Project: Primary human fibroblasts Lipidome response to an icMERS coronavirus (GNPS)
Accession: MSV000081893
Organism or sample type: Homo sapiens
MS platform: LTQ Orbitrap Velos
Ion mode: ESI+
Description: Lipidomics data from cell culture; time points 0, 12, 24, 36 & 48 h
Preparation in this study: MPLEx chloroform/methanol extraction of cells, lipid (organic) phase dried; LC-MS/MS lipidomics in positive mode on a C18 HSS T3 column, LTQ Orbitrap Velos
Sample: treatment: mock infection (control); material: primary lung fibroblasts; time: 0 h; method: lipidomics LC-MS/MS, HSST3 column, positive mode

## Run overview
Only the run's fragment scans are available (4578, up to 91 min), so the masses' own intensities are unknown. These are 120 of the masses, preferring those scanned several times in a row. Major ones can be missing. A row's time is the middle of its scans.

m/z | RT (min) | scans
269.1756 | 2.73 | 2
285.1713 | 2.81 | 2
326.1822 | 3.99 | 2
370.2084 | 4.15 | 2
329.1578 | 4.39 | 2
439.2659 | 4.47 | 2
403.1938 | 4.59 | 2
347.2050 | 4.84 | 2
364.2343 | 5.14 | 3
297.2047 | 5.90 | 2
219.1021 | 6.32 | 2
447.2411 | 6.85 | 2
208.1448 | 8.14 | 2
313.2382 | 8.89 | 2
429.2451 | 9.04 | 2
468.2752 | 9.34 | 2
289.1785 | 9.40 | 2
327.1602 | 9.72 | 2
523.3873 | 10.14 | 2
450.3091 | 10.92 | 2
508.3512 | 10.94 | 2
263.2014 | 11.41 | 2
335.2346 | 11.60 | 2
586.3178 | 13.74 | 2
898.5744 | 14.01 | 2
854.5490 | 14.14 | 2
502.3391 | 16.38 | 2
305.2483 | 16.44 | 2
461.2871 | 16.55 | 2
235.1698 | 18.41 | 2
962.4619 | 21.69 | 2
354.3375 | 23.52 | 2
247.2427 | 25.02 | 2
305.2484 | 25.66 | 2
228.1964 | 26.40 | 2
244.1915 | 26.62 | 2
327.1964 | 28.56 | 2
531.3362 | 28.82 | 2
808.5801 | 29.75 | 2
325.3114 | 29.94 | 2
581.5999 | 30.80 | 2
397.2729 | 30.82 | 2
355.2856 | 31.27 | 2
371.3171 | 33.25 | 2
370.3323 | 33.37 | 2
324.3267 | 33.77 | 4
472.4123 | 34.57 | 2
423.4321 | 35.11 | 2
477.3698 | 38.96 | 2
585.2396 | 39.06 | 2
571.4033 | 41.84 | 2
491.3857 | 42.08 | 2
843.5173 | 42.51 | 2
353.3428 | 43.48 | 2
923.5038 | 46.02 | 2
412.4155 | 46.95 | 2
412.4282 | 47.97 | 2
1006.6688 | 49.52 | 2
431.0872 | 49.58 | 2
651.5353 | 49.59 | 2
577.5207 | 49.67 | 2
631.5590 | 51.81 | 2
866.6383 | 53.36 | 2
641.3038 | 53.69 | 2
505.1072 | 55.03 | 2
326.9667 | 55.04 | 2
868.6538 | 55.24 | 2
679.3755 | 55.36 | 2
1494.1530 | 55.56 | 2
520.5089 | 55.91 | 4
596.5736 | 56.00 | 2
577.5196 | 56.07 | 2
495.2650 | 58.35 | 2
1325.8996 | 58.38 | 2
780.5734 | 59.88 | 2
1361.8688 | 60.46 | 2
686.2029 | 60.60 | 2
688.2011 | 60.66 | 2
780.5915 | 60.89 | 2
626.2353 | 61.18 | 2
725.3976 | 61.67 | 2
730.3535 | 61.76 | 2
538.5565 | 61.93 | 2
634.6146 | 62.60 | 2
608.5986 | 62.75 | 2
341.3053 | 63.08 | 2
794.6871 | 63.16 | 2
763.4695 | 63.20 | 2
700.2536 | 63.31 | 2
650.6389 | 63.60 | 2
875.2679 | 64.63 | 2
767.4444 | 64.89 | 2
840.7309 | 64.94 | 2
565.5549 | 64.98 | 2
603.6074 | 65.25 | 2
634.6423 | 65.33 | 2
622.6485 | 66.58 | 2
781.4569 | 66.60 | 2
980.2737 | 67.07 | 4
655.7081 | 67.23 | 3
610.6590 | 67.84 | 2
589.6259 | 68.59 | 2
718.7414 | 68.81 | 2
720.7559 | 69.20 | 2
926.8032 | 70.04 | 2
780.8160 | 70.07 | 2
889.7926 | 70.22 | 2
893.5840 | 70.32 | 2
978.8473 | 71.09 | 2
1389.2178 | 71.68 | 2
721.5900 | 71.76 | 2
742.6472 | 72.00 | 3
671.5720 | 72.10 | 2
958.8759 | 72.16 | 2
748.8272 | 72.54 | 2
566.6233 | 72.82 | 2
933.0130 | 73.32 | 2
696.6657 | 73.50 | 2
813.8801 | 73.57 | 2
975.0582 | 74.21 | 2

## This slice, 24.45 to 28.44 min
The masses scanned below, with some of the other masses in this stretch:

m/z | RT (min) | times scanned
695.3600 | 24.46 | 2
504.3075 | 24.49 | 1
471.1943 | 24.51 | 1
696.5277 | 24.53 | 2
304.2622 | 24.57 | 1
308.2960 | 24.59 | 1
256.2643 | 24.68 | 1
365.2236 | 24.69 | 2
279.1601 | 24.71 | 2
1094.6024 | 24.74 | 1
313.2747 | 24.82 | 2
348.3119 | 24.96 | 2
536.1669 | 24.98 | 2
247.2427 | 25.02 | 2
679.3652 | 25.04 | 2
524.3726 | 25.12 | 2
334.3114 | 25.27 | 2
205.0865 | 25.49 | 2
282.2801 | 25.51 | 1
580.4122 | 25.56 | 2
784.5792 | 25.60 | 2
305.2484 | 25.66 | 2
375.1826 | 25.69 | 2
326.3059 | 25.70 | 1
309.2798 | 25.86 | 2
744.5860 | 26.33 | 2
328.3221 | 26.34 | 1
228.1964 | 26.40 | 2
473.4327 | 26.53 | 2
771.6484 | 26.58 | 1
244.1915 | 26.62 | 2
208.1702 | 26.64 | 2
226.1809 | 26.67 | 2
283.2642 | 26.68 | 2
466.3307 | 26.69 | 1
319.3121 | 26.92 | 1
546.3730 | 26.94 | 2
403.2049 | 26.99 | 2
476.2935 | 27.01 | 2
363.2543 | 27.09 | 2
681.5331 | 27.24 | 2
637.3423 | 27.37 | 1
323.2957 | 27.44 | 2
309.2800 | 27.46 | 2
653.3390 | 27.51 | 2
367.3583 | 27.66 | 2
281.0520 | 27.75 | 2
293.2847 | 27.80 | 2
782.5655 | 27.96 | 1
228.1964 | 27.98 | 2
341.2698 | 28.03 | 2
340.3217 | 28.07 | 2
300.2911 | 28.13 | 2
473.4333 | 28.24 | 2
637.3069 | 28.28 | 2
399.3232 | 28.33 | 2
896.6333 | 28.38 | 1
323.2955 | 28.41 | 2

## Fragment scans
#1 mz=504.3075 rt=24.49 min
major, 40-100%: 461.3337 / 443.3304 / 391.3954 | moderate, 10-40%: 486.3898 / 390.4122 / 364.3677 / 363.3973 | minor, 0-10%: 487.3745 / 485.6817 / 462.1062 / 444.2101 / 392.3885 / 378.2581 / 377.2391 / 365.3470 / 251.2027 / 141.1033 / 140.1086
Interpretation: Ion formula C23H48NNaO7P+; adduct and structure open. This scan alone may not settle the call.

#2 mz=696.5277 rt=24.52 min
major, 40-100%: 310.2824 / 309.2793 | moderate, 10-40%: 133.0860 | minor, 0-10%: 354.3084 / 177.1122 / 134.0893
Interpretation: Ion formula C36H74NO11+; adduct and structure open. Much of the strong signal is not assigned to this ion.

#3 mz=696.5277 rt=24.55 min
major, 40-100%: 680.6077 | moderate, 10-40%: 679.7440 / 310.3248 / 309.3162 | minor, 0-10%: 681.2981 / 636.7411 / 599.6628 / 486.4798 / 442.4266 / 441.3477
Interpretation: Ion formula C36H74NO11+; adduct and structure open. This scan alone may not settle the call. Much of the strong signal is not assigned to this ion.

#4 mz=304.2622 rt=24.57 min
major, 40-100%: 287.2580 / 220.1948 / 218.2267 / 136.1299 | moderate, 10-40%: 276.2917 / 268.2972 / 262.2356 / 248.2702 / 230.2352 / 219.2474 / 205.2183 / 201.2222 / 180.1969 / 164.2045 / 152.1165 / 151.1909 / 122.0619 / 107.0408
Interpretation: Best ion formula, uncertain: C18H35NNaO+. Another ion of the same compound would help confirm this.

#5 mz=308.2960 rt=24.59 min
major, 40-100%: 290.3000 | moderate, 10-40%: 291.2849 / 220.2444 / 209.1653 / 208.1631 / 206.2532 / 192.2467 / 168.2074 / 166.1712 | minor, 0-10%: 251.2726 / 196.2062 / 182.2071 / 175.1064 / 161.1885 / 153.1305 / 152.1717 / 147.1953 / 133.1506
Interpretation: Ion formula C20H38NO+; adduct and structure open. This scan alone may not settle the call.

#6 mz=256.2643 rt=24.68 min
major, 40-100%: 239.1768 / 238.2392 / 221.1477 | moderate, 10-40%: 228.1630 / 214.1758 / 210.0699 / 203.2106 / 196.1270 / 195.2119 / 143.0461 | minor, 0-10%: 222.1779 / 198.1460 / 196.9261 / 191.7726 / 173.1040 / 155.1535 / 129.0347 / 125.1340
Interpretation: Best ion formula, uncertain: C16H34NO+.

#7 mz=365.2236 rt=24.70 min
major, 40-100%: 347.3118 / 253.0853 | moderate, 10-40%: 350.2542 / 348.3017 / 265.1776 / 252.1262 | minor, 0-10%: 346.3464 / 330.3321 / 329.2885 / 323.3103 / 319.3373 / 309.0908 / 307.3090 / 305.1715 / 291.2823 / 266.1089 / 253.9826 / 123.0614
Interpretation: Ion formula C23H29N2O2+; adduct and structure open. This scan alone may not settle the call.

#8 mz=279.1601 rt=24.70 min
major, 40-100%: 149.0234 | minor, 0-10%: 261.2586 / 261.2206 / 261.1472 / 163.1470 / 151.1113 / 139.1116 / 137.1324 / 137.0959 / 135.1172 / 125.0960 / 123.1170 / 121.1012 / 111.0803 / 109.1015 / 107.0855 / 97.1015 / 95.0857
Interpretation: Ion C16H23O4+, likely [M+H]+ of C16H22O4; structure open. (p = 0.96).
Annotated peaks:
261.1472: C16H21O3+
149.0234: C8H5O3+
139.1116: C9H15O+
137.0959: C9H13O+
135.1172: C10H15+
125.0960: C8H13O+
123.1170: C9H15+
121.1012: C9H13+
111.0803: C7H11O+
109.1015: C8H13+
95.0857: C7H11+
Structure candidates for C16H22O4 [M+H]+, most likely first:
Dibutyl phthalate, CCCCOC(=O)c1ccccc1C(=O)OCCCC: 20%
Diisobutyl phthalate, CC(C)COC(=O)c1ccccc1C(=O)OCC(C)C: 11%
MEHP, CCCCC(CC)COC(=O)c1ccccc1C(=O)O: 6%
Octyl hydrogen phthalate, CCCCCCCCOC(=O)c1ccccc1C(=O)O: 4%
other: 59%

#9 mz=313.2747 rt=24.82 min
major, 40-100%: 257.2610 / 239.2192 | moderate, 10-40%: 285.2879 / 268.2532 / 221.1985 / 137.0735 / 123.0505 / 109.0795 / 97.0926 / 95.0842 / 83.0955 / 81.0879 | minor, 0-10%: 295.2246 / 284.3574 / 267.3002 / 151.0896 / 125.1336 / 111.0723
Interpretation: Ion formula C19H37O3+; adduct and structure open. This scan alone may not settle the call. Much of the strong signal is not assigned to this ion.

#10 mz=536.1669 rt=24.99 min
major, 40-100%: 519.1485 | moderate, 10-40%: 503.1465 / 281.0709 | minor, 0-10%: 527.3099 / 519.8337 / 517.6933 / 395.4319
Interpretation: Reads as siloxane background ion. This scan alone may not settle the call. (p = 0.93)

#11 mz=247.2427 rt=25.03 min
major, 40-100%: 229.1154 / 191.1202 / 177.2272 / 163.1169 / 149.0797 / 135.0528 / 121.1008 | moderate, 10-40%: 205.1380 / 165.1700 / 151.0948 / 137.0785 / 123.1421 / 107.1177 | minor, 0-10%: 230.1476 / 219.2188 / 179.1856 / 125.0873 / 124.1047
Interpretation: Ion formula C18H31+; adduct and structure open. This scan alone may not settle the call. Much of the strong signal is not assigned to this ion.

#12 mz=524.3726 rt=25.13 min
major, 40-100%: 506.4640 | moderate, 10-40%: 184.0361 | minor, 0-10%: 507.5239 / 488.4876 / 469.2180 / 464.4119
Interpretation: Best ion formula, uncertain: C26H55NO7P+. This scan alone may not settle the call. Much of the strong signal is not assigned to this ion.

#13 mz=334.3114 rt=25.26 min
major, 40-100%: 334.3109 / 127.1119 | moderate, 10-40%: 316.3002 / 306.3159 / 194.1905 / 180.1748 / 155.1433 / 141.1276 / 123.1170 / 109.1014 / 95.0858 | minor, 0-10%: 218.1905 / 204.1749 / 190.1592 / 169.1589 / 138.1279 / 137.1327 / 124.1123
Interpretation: Ion formula C22H40NO+; adduct and structure open. (p = 0.98).
Annotated peaks:
334.3109: C22H40NO+ precursor
316.3002: C22H38N+
306.3159: C21H40N+
218.1905: C15H24N+
204.1749: C14H22N+
194.1905: C13H24N+
190.1592: C13H20N+
180.1748: C12H22N+
169.1589: C11H21O+
155.1433: C10H19O+
141.1276: C9H17O+
138.1279: C9H16N+
137.1327: C10H17+
127.1119: C8H15O+
124.1123: C8H14N+
123.1170: C9H15+
109.1014: C8H13+
95.0858: C7H11+

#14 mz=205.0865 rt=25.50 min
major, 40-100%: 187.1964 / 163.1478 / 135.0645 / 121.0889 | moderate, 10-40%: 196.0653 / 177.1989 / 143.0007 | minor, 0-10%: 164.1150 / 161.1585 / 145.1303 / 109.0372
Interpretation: Ion formula C12H13O3+; adduct and structure open. This scan alone may not settle the call. Much of the strong signal is not assigned to this ion.

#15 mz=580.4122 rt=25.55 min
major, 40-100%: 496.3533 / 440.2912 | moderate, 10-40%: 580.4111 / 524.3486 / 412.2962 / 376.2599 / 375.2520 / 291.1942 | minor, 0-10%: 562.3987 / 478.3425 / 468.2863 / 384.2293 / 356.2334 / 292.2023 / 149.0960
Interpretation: Best ion formula, uncertain: C35H54N3O4+. (p = 0.61).
Annotated peaks:
580.4111: C35H54N3O4+ precursor
524.3486: C31H46N3O4+
496.3533: C30H46N3O3+
440.2912: C26H38N3O3+
412.2962: C25H38N3O2+
376.2599: C21H34N3O3+
375.2520: C23H35O4+
356.2334: C21H30N3O2+

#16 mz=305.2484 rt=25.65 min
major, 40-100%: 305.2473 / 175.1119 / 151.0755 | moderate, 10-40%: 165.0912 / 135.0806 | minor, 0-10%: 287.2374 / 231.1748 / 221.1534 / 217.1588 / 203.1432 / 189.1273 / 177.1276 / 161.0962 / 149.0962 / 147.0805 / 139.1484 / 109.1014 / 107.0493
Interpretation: Ion formula C20H33O2+; adduct and structure open. (p = 1.00).
Annotated peaks:
305.2473: C20H33O2+ precursor
287.2374: C20H31O+
221.1534: C14H21O2+
203.1432: C14H19O+
189.1273: C13H17O+
177.1276: C12H17O+
175.1119: C12H15O+
165.0912: C10H13O2+
151.0755: C9H11O2+
149.0962: C10H13O+
147.0805: C10H11O+
135.0806: C9H11O+
109.1014: C8H13+
107.0493: C7H7O+

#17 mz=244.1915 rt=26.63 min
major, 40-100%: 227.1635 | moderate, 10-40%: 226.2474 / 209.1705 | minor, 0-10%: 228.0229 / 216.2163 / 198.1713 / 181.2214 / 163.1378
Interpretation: Ion formula C13H26NO3+; adduct and structure open. (p = 0.96).
Annotated peaks:
227.1635: C13H23O3+

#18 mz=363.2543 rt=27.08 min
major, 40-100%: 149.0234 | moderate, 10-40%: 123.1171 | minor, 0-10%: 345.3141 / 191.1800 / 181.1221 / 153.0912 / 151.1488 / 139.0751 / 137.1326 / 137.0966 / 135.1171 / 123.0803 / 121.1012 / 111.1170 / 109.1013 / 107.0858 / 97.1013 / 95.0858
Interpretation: Ion C22H35O4+, likely [M+H]+ of C22H34O4; structure open. (p = 0.95). Likely class: Benzene and substituted derivatives.
Annotated peaks:
181.1221: C11H17O2+
153.0912: C9H13O2+
151.1488: C11H19+
149.0234: C8H5O3+
139.0751: C8H11O2+
137.1326: C10H17+
137.0966: C9H13O+
135.1171: C10H15+
123.1171: C9H15+
123.0803: C8H11O+
121.1012: C9H13+
111.1170: C8H15+
109.1013: C8H13+
107.0858: C8H11+
97.1013: C7H13+
95.0858: C7H11+

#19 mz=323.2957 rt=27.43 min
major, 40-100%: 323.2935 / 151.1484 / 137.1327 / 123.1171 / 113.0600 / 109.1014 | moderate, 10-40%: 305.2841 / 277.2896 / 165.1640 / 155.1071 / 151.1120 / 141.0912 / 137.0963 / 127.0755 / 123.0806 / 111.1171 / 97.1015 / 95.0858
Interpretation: Ion C21H39O2+, likely [M+H]+ of C21H38O2; structure open. (p = 0.81).
Annotated peaks:
323.2935: C21H39O2+ precursor
305.2841: C21H37O+
277.2896: C20H37+
165.1640: C12H21+
155.1071: C9H15O2+
151.1484: C11H19+
151.1120: C10H15O+
141.0912: C8H13O2+
137.1327: C10H17+
137.0963: C9H13O+
127.0755: C7H11O2+
123.1171: C9H15+
123.0806: C8H11O+
113.0600: C6H9O2+
111.1171: C8H15+
109.1014: C8H13+
97.1015: C7H13+
95.0858: C7H11+

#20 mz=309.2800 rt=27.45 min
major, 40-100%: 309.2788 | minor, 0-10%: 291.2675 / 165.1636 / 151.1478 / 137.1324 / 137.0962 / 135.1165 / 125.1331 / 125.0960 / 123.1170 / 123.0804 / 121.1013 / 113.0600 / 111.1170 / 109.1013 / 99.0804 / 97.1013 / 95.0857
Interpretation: Ion formula C20H37O2+; adduct and structure open. (p = 1.00).
Annotated peaks:
309.2788: C20H37O2+ precursor
291.2675: C20H35O+
165.1636: C12H21+
151.1478: C11H19+
137.1324: C10H17+
137.0962: C9H13O+
135.1165: C10H15+
125.1331: C9H17+
125.0960: C8H13O+
123.1170: C9H15+
123.0804: C8H11O+
121.1013: C9H13+
113.0600: C6H9O2+
111.1170: C8H15+
109.1013: C8H13+
99.0804: C6H11O+
97.1013: C7H13+
95.0857: C7H11+

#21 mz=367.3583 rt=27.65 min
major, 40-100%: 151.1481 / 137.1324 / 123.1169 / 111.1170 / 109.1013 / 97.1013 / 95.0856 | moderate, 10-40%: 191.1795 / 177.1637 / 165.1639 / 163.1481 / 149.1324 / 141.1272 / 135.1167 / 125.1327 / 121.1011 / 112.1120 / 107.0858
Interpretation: Ion C24H47O2+, likely [M+H]+ of C24H46O2; structure open. (p = 0.96).
Annotated peaks:
191.1795: C14H23+
177.1637: C13H21+
165.1639: C12H21+
163.1481: C12H19+
151.1481: C11H19+
149.1324: C11H17+
141.1272: C9H17O+
137.1324: C10H17+
135.1167: C10H15+
125.1327: C9H17+
123.1169: C9H15+
121.1011: C9H13+
111.1170: C8H15+
109.1013: C8H13+
107.0858: C8H11+
97.1013: C7H13+
95.0856: C7H11+

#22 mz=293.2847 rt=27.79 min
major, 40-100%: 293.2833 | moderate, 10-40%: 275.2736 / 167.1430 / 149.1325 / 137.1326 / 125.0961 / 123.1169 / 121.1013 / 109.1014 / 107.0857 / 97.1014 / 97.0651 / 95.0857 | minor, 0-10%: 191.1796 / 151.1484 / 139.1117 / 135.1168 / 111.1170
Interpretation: Ion formula C20H37O+; adduct and structure open. (p = 1.00).
Annotated peaks:
293.2833: C20H37O+ precursor
275.2736: C20H35+
191.1796: C14H23+
167.1430: C11H19O+
151.1484: C11H19+
149.1325: C11H17+
139.1117: C9H15O+
137.1326: C10H17+
135.1168: C10H15+
125.0961: C8H13O+
123.1169: C9H15+
121.1013: C9H13+
111.1170: C8H15+
109.1014: C8H13+
107.0857: C8H11+
97.1014: C7H13+
97.0651: C6H9O+
95.0857: C7H11+

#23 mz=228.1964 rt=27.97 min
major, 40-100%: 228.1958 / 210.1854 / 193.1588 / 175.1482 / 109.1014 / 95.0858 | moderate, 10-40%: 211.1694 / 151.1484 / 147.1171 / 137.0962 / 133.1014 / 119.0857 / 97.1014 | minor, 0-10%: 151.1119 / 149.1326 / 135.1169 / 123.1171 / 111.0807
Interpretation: Ion formula C13H26NO2+; adduct and structure open. (p = 1.00). Likely class: Fatty Acyls.
Annotated peaks:
228.1958: C13H26NO2+ precursor
211.1694: C13H23O2+
210.1854: C13H24NO+
193.1588: C13H21O+
175.1482: C13H19+
151.1484: C11H19+
151.1119: C10H15O+
149.1326: C11H17+
147.1171: C11H15+
135.1169: C10H15+
133.1014: C10H13+
123.1171: C9H15+
119.0857: C9H11+
111.0807: C7H11O+
109.1014: C8H13+
97.1014: C7H13+
95.0858: C7H11+

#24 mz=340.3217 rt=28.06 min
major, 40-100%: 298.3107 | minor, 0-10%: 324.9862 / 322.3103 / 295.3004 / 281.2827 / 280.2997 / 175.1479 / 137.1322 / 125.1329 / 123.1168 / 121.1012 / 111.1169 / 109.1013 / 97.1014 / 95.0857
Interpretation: Ion formula C21H42NO2+; adduct and structure open. (p = 1.00).
Annotated peaks:
298.3107: C19H40NO+
109.1013: C8H13+
97.1014: C7H13+
95.0857: C7H11+

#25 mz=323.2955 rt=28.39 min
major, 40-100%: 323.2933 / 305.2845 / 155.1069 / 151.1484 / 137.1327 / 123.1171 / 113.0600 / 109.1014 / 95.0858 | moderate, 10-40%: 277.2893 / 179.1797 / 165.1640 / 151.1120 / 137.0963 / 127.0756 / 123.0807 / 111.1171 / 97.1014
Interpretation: Ion C21H39O2+, likely [M+H]+ of C21H38O2; structure open. (p = 0.81).
Annotated peaks:
323.2933: C21H39O2+ precursor
305.2845: C21H37O+
277.2893: C20H37+
179.1797: C13H23+
165.1640: C12H21+
155.1069: C9H15O2+
151.1484: C11H19+
151.1120: C10H15O+
137.1327: C10H17+
137.0963: C9H13O+
127.0756: C7H11O2+
123.1171: C9H15+
123.0807: C8H11O+
113.0600: C6H9O2+
111.1171: C8H15+
109.1014: C8H13+
97.1014: C7H13+
95.0858: C7H11+

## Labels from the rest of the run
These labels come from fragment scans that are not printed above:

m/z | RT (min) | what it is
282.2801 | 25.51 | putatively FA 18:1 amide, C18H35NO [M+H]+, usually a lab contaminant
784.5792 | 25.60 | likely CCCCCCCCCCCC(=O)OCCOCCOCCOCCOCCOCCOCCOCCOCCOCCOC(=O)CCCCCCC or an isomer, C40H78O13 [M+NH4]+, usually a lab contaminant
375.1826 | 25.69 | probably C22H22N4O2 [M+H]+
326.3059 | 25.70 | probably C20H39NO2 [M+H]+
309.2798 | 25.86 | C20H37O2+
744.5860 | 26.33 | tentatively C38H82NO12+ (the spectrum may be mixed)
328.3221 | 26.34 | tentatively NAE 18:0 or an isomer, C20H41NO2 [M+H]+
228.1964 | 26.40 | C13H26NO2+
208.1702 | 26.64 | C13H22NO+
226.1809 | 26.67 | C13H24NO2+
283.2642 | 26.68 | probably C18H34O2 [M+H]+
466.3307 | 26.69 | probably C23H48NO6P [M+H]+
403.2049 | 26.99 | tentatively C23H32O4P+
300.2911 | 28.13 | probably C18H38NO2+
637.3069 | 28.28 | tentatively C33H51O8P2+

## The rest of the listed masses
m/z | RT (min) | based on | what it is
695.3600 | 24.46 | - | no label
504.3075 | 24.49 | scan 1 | probably C23H48NNaO7P+
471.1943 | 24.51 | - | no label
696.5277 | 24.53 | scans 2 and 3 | probably C36H74NO11+ (the spectrum may be mixed)
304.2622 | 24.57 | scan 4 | tentatively C18H35NNaO+
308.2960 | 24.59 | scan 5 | probably C20H38NO+
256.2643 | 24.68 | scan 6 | tentatively C16H34NO+
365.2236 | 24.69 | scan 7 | probably C23H29N2O2+
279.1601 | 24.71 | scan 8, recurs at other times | probably C16H22O4 [M+H]+ (perhaps background, or a peak's tail)
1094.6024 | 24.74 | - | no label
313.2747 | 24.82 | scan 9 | probably C19H37O3+ (the spectrum may be mixed)
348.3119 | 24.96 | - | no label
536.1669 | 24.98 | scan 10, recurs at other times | probably a siloxane background ion (perhaps background, or a peak's tail)
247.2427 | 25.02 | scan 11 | probably C18H31+ (the spectrum may be mixed)
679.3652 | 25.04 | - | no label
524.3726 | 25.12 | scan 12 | tentatively C26H55NO7P+ (the spectrum may be mixed)
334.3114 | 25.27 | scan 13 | C22H40NO+
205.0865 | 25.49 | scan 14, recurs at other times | probably C12H13O3+ (the spectrum may be mixed) (perhaps background, or a peak's tail)
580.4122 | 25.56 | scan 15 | tentatively C35H54N3O4+
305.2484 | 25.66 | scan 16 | C20H33O2+
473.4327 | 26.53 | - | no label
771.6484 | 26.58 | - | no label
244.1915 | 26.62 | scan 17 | C13H26NO3+
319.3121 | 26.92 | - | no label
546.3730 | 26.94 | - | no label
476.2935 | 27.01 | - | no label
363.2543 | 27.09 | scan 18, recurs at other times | probably C22H34O4 [M+H]+ (perhaps background, or a peak's tail)
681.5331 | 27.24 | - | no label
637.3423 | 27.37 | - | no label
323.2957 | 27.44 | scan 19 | probably C21H38O2 [M+H]+
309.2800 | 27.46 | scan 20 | C20H37O2+
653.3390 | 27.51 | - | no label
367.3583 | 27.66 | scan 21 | probably C24H46O2 [M+H]+
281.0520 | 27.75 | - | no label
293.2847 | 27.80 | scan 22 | C20H37O+
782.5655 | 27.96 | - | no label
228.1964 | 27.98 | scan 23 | C13H26NO2+
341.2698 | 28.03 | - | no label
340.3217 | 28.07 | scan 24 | C21H42NO2+
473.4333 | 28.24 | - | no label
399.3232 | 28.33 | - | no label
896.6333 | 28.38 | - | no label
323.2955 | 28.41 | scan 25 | probably C21H38O2 [M+H]+